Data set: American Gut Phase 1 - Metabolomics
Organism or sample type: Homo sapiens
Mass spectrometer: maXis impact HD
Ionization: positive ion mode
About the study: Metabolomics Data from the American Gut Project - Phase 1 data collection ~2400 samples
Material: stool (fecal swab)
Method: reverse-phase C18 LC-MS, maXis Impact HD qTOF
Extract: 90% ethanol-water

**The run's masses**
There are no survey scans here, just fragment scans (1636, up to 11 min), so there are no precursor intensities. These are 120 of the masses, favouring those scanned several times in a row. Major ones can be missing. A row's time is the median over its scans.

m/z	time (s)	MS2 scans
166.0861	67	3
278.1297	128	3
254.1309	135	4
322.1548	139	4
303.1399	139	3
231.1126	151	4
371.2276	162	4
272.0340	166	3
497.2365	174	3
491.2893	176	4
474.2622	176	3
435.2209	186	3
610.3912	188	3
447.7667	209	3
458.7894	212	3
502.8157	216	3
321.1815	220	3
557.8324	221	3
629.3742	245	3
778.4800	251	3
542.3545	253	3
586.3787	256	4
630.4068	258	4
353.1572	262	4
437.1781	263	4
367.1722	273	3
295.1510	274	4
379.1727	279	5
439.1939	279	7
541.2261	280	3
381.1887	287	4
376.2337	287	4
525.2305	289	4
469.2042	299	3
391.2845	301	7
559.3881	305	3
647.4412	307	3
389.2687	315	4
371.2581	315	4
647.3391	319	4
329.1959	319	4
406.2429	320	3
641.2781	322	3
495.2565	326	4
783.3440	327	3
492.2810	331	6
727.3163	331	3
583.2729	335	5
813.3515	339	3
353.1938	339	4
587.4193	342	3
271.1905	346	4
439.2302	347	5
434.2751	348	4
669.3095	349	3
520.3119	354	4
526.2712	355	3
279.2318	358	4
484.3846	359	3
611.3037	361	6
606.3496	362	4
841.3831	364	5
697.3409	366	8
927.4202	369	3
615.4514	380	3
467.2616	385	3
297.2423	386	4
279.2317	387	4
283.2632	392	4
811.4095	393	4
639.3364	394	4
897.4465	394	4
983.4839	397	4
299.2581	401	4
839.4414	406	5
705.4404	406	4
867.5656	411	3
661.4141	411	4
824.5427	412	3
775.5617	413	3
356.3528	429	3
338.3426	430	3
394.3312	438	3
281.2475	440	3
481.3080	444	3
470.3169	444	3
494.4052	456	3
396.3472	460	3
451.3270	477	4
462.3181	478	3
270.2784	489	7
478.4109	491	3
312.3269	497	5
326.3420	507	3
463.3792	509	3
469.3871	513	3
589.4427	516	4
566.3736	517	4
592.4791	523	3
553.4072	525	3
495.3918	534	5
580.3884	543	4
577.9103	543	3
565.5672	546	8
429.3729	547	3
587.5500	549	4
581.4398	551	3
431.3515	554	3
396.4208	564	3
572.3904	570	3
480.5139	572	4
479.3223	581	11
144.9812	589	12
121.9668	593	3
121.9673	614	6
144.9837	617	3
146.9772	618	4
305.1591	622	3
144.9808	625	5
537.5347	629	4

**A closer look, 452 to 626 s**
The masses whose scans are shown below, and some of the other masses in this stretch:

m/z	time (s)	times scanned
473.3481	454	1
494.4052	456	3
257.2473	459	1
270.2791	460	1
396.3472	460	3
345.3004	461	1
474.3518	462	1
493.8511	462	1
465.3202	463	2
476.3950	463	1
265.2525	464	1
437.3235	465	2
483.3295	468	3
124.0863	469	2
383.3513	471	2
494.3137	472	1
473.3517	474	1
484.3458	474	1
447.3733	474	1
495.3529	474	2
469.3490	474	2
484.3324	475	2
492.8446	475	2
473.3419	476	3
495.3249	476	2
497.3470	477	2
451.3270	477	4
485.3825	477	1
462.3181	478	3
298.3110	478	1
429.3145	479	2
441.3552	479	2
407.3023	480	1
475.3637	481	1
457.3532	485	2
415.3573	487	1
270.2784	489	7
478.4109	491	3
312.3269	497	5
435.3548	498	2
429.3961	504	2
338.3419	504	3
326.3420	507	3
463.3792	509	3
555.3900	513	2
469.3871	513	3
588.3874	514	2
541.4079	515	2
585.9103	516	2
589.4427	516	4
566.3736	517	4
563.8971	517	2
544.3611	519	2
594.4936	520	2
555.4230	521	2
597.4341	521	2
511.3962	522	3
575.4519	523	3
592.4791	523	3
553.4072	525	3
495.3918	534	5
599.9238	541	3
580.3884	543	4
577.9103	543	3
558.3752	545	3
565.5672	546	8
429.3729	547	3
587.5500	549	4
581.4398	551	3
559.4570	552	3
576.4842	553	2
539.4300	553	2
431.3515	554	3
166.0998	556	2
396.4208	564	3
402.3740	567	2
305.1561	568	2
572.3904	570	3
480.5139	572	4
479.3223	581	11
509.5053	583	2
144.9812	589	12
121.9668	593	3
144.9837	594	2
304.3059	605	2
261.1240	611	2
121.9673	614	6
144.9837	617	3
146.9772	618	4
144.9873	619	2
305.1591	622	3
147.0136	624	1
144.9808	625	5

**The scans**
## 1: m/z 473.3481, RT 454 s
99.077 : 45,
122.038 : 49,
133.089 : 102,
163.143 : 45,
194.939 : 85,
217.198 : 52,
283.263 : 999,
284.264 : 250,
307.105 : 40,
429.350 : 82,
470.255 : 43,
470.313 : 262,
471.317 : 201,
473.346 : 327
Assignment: Tentative composition C26H49O7+. Another ion of the same compound would help confirm this.
Annotated peaks:
  283.263 C18H35O2+
  473.346 C26H49O7+ (precursor)

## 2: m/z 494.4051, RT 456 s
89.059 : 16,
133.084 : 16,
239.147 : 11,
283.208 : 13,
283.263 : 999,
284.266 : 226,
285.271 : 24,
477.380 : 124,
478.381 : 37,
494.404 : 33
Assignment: The ion is C26H56NO7+. Some main peaks are unassigned, so the spectrum may be mixed.

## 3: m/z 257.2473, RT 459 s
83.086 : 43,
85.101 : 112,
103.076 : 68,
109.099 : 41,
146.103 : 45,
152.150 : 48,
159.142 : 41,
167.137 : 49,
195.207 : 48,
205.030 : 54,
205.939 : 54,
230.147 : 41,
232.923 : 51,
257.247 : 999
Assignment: C16H33O2+; most likely C16H32O2 as [M+H]+. No structure assigned.

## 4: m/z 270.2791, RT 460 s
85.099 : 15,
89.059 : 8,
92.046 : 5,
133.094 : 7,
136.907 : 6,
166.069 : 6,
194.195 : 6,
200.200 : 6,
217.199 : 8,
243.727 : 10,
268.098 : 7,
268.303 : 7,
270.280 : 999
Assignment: Tentative composition C17H36NO+.

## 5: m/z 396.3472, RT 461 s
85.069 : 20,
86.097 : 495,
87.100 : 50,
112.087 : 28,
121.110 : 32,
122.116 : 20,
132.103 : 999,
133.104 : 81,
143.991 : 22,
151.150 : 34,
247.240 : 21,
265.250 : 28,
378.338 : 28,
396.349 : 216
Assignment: The ion is C24H46NO3+. A better scan would help confirm this.

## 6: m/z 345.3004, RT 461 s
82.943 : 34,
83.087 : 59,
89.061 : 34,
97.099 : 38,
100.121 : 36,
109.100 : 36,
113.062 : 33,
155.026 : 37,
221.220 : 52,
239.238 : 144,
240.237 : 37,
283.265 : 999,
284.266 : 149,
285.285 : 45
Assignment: The ion is C20H41O4+. A better scan would help confirm this.

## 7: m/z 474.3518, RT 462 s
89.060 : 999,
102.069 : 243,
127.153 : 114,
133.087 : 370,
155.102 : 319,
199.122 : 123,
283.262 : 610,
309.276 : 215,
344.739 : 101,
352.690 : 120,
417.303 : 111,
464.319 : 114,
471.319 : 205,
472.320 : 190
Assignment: Small ions: 89.060 C4H9O2+. No formula scored well. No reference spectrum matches.

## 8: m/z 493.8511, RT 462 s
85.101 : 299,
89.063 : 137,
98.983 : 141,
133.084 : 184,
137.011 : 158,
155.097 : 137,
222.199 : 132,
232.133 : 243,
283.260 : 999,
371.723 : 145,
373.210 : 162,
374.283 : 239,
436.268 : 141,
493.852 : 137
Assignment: Small ions: 85.101 C6H13+. No formula scored well. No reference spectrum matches.

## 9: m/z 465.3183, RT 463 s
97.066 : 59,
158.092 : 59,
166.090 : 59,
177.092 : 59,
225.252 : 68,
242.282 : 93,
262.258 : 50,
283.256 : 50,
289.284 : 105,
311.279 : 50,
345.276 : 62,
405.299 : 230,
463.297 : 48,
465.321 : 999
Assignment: Tentative composition C27H45O6+. A better scan would help confirm this.

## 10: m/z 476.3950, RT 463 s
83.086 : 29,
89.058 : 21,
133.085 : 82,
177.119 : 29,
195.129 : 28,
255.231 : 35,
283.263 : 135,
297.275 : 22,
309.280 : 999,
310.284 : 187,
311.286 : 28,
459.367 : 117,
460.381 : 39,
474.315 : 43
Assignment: The ion is C26H54NO6+. Some main peaks are unassigned, so the spectrum may be mixed.

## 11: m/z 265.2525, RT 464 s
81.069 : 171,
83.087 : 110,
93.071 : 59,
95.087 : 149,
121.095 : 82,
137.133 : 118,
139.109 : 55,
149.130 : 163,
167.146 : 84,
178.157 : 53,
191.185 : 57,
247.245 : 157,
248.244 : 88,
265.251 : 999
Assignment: The ion is C18H33O+.

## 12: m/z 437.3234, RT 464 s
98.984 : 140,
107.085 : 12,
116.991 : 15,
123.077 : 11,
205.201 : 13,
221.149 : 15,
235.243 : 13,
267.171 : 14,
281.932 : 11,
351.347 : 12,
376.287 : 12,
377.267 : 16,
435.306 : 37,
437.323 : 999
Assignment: Tentative composition C24H46NaO5+. Another ion of the same compound would help confirm this.
Annotated peaks:
  107.085 C8H11+
  123.077 C6H12NaO+
  235.243 C17H31+
  377.267 C21H38NaO4+ loss of C3H8O
  437.323 C24H46NaO5+ (precursor)

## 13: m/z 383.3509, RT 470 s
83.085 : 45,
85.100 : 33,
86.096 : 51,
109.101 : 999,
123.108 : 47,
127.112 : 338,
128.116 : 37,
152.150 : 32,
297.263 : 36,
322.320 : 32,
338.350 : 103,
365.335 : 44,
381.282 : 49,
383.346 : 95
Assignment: C24H47O3+; most likely C24H46O3 as [M+H]+. No structure assigned.
Annotated peaks:
  83.085 C6H11+
  109.101 C8H13+
  127.112 C8H15O+

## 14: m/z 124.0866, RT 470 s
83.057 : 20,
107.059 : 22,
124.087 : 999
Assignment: Tentative composition C6H10N3+. A better scan would help confirm this.

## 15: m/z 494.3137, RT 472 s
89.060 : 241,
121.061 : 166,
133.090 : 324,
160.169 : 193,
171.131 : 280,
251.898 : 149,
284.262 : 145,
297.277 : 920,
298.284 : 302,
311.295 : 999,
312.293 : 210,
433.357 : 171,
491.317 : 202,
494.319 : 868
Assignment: Small ions: 160.169 C9H22NO+, 89.060 C4H9O2+. No formula scored well. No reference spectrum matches.

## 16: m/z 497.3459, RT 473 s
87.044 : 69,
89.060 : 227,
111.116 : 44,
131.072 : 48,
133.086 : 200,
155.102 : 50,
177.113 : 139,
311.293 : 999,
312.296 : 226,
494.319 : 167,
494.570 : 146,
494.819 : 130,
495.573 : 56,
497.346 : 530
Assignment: Tentative composition C26H50NaO7+.
Annotated peaks:
  87.044 C4H7O2+
  111.116 C8H15+
  311.293 C20H39O2+
  497.346 C26H50NaO7+ (precursor)

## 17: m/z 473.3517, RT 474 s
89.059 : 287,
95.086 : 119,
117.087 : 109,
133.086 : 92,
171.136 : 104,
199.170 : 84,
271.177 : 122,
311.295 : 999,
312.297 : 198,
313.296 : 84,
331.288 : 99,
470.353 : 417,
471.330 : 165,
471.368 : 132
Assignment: Small ions: 95.086 C7H11+, 89.059 C4H9O2+. No formula scored well. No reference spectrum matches.

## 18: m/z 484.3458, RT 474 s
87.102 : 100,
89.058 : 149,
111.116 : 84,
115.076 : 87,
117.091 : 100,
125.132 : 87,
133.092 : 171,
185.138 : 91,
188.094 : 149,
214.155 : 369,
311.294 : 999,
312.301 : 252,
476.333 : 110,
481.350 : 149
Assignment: Tentative composition C27H50NO4S+.
Annotated peaks:
  111.116 C8H15+
  115.076 C6H11O2+
  117.091 C6H13O2+
  125.132 C9H17+
  311.294 C20H39O2+

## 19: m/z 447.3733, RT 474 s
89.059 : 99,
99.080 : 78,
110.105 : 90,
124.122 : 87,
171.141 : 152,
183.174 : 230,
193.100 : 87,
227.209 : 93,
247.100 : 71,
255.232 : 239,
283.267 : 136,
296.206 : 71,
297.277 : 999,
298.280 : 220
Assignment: Small ions: 89.059 C4H9O2+. No formula scored well. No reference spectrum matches.

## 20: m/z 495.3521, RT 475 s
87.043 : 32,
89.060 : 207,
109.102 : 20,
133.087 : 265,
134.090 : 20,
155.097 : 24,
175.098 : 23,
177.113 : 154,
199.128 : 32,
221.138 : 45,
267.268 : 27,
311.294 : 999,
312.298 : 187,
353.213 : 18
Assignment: Tentative composition C24H52N2O6P+. A better scan would help confirm this.
Annotated peaks:
  311.294 C20H39O2+

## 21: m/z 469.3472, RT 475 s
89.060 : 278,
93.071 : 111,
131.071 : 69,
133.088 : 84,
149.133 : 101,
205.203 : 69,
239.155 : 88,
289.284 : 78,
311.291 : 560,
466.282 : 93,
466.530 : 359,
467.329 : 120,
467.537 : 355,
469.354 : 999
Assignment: Precursor loses C6H12O6 to 289.284. Small ions: 149.133 C11H17+, 89.060 C4H9O2+. No formula scored well. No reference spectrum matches.

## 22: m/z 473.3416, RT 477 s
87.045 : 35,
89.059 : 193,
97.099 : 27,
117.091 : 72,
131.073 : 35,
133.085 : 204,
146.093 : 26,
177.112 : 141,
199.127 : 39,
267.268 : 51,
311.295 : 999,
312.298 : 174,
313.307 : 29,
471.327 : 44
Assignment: Tentatively Phylloquinone, CC(=CCC1=C(C)C(=O)c2ccccc2C1=O)CCCC(C)CCCC(C)CCCC(C)C or a related isomer (C31H46O2, [M+Na]+). A better scan would help confirm this.
Annotated peaks:
  117.091 C6H13O2+
  267.268 C18H35O+
  311.295 C20H39O2+

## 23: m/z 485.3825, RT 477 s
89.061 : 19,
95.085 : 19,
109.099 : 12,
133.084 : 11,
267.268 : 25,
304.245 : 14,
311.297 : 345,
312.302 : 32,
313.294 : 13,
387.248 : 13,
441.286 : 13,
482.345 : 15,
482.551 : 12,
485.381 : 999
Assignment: Tentative composition C28H53O6+. A better scan would help confirm this.

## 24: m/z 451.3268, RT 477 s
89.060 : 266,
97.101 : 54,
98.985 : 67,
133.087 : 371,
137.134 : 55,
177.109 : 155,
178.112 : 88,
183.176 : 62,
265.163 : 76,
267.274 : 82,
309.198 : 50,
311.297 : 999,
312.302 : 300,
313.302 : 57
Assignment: Small ions: 97.101 C7H13+, 89.060 C4H9O2+. No formula scored well. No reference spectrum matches.

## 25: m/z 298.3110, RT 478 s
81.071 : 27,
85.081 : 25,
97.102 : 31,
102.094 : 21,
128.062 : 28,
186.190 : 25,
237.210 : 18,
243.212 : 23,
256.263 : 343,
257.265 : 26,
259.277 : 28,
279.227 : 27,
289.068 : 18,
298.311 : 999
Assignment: C19H40NO+; most likely C19H39NO as [M+H]+. No structure assigned. Class: Fatty Acyls. A better scan would help confirm this.
Annotated peaks:
  97.102 C7H13+
  256.263 C16H34NO+ loss of C3H6
  298.311 C19H40NO+ (precursor)

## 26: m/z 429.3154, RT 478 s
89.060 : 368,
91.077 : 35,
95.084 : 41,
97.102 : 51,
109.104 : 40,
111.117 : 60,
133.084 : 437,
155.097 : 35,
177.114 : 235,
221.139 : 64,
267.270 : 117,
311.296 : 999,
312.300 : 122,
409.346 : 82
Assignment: Small ions: 111.117 C8H15+, 97.102 C7H13+, 89.060 C4H9O2+. No formula scored well. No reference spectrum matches.

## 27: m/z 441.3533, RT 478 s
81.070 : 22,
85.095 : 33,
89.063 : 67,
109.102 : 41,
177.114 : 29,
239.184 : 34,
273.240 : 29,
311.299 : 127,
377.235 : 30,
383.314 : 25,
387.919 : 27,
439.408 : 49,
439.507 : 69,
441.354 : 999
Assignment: Tentative composition C24H50NaO5+. Another ion of the same compound would help confirm this.

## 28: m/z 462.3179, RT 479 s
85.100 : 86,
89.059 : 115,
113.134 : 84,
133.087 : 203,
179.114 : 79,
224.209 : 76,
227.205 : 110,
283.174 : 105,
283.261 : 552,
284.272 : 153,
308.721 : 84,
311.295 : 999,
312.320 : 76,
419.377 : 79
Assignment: Tentative composition C27H44NO5+. A better scan would help confirm this.
Annotated peaks:
  85.100 C6H13+
  311.295 C20H39O2+

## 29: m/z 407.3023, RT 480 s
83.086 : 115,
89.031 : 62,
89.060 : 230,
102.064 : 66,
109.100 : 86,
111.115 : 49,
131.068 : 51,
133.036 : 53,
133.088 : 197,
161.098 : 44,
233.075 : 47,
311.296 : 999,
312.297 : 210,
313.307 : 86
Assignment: Tentative composition C21H43O7+. A better scan would help confirm this.

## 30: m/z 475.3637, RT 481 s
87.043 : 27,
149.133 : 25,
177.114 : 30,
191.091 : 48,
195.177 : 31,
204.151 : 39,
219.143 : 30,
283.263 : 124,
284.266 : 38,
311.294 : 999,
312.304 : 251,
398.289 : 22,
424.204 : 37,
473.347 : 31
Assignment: Likely 2-[2-[2-(2-octadecanoyloxyethoxy)ethoxy]ethoxy]acetic acid, CCCCCCCCCCCCCCCCCC(=O)OCCOCCOCCOCC(=O)O or a close isomer (C26H50O7, [M+H]+). Class: Carboxylic acids and derivatives.
Annotated peaks:
  191.091 C8H15O5+
  283.263 C18H35O2+
  311.294 C20H39O2+

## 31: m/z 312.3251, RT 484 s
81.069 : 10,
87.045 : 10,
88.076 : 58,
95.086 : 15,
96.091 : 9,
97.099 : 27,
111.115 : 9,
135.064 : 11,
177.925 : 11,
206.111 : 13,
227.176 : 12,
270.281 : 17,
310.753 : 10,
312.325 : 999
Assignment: Tentative composition C20H42NO+.

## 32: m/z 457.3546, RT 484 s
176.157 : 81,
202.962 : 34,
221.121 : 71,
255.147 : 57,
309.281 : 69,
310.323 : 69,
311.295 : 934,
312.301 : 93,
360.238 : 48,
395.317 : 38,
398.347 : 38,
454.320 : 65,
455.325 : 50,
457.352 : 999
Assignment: Tentative composition C26H49O6+.
Annotated peaks:
  311.295 C20H39O2+
  457.352 C26H49O6+ (precursor)
Possible structures for C26H48O6 [M+H]+ (probability):
  6-(2-octadecanoyloxyethoxy)-6-oxohexanoic acid, CCCCCCCCCCCCCCCCCC(=O)OCCOC(=O)CCCCC(=O)O (0.46)
  something else (0.54)

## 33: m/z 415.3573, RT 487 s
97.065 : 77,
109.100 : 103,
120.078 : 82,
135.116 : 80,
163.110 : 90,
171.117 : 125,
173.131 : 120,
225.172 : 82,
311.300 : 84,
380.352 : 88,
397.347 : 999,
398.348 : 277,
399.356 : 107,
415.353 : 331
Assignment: Tentative composition C28H47O2+.
Annotated peaks:
  97.065 C6H9O+
  109.100 C8H13+
  135.116 C10H15+
  163.110 C11H15O+
  171.117 C13H15+
  397.347 C28H45O+ loss of H2O
  415.353 C28H47O2+ (precursor)
Possible structures for C28H46O2 [M+H]+ (probability):
  C=C(CCC(C)C1CCC2C3=C(CCC21C)C1(C)CCC(O)CC1C(O)C3)C(C)C (0.15)
  24-methylenecholest-4-ene-3beta,6beta-diol, C=C(CCC(C)C1CCC2C3CC(O)C4=CC(O)CCC4(C)C3CCC12C)C(C)C (0.06)
  C=C(CCC(C)C1CCC2C3CC(=O)C4CC(O)CCC4(C)C3CCC12C)C(C)C (in silico) (0.05)
  something else (0.74)

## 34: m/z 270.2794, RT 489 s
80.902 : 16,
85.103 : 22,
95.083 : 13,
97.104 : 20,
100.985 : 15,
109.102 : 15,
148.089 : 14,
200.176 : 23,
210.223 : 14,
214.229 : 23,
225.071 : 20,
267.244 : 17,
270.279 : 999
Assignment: Tentative composition C17H36NO+.

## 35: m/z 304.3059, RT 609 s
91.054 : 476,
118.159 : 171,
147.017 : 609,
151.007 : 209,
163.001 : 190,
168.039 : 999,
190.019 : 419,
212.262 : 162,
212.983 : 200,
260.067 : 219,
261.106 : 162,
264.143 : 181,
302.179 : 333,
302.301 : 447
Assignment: Small ions: 91.054 C7H7+. No formula scored well. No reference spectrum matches.

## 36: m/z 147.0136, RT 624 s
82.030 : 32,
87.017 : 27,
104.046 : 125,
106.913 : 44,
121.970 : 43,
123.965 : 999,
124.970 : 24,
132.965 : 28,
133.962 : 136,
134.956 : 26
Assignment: Reads as inorganic or metal-containing ion.

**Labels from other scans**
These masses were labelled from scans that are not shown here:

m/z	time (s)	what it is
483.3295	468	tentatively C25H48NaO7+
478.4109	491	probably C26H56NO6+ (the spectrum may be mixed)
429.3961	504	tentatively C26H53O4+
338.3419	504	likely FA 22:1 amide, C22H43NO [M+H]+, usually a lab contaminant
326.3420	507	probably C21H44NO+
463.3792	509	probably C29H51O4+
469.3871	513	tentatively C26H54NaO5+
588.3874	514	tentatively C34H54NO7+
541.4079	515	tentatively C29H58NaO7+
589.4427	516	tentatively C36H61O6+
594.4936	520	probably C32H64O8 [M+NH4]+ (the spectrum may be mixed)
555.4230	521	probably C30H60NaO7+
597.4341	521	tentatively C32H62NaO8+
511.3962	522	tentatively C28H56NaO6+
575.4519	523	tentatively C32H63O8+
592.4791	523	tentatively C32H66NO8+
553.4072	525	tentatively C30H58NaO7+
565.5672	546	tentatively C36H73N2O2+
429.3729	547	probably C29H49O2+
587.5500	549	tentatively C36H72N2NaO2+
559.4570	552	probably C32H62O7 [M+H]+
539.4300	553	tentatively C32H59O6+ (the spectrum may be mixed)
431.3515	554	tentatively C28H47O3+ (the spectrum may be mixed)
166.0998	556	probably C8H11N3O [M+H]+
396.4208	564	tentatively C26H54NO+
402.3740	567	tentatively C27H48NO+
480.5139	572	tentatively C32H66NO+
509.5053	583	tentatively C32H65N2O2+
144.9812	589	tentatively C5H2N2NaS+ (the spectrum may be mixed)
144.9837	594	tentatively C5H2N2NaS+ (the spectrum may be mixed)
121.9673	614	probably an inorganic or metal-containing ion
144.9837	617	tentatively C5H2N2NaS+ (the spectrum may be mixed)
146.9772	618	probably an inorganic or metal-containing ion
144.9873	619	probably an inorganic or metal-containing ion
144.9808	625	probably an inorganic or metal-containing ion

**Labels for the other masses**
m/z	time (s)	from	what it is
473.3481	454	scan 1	tentatively C26H49O7+
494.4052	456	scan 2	probably C26H56NO7+ (the spectrum may be mixed)
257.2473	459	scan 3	probably C16H32O2 [M+H]+
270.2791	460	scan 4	tentatively C17H36NO+
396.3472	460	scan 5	probably C24H46NO3+
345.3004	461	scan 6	probably C20H41O4+
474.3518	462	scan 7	unknown
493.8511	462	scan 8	unknown
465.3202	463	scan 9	tentatively C27H45O6+
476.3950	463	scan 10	probably C26H54NO6+ (the spectrum may be mixed)
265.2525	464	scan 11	probably C18H33O+
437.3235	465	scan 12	tentatively C24H46NaO5+
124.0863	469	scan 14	tentatively C6H10N3+
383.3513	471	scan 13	probably C24H46O3 [M+H]+
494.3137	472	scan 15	unknown
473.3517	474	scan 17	unknown
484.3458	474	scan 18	tentatively C27H50NO4S+
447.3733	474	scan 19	unknown
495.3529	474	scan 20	tentatively C24H52N2O6P+
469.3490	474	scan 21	unknown
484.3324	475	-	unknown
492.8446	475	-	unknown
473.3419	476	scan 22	tentatively Phylloquinone or an isomer, C31H46O2 [M+Na]+, though it lies in a PEG-type series
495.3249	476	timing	probably [M+2Na-H]+ of the molecule that gives 473.3419 (tentatively Phylloquinone or an isomer), though it lies in a PEG-type series
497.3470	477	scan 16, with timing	probably [M+Na]+ of the molecule that gives 475.3637 (C26H50O7), usually a lab contaminant
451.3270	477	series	probably an ethoxylated polymer, one of a series 44.026 Da apart in neutral mass
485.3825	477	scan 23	tentatively C28H53O6+
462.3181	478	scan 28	tentatively C27H44NO5+
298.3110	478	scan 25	probably C19H39NO [M+H]+
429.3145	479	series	probably an ethoxylated polymer, one of a series 44.026 Da apart in neutral mass
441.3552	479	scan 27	tentatively C24H50NaO5+
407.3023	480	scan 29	tentatively C21H43O7+, in a PEG-type series, so probably a contaminant
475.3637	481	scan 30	likely 2-[2-[2-(2-octadecanoyloxyethoxy)ethoxy]ethoxy]acetic acid or an isomer, C26H50O7 [M+H]+, usually a lab contaminant
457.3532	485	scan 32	tentatively C26H49O6+
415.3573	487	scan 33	tentatively C28H47O2+
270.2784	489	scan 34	tentatively C17H36NO+
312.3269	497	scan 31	tentatively C20H42NO+
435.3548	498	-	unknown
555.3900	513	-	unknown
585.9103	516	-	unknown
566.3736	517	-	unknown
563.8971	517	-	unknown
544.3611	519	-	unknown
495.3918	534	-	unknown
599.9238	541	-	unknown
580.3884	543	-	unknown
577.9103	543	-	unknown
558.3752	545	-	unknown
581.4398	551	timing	probably [M+Na]+ of the molecule that gives 559.4570 (C32H62O7)
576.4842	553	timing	probably [M+NH4]+ of the molecule that gives 559.4570 (C32H62O7)
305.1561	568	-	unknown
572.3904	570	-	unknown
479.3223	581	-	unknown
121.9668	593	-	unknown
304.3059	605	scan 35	unknown
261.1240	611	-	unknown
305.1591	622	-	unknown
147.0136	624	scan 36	probably an inorganic or metal-containing ion

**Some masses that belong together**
- At 476 s, 2 masses probably come from one molecule, tentatively Phylloquinone or an isomer (C31H46O2), though it lies in a PEG-type series: 473.3419 [M+Na]+ and 495.3249 [M+2Na-H]+.
- At 481 s, 2 masses probably come from one molecule, likely 2-[2-[2-(2-octadecanoyloxyethoxy)ethoxy]ethoxy]acetic acid or an isomer (C26H50O7), usually a lab contaminant: 475.3637 [M+H]+ and 497.3470 [M+Na]+.
- At 552 s, 3 masses probably come from one molecule, C32H62O7: 559.4570 [M+H]+, 581.4398 [M+Na]+ and 576.4842 [M+NH4]+.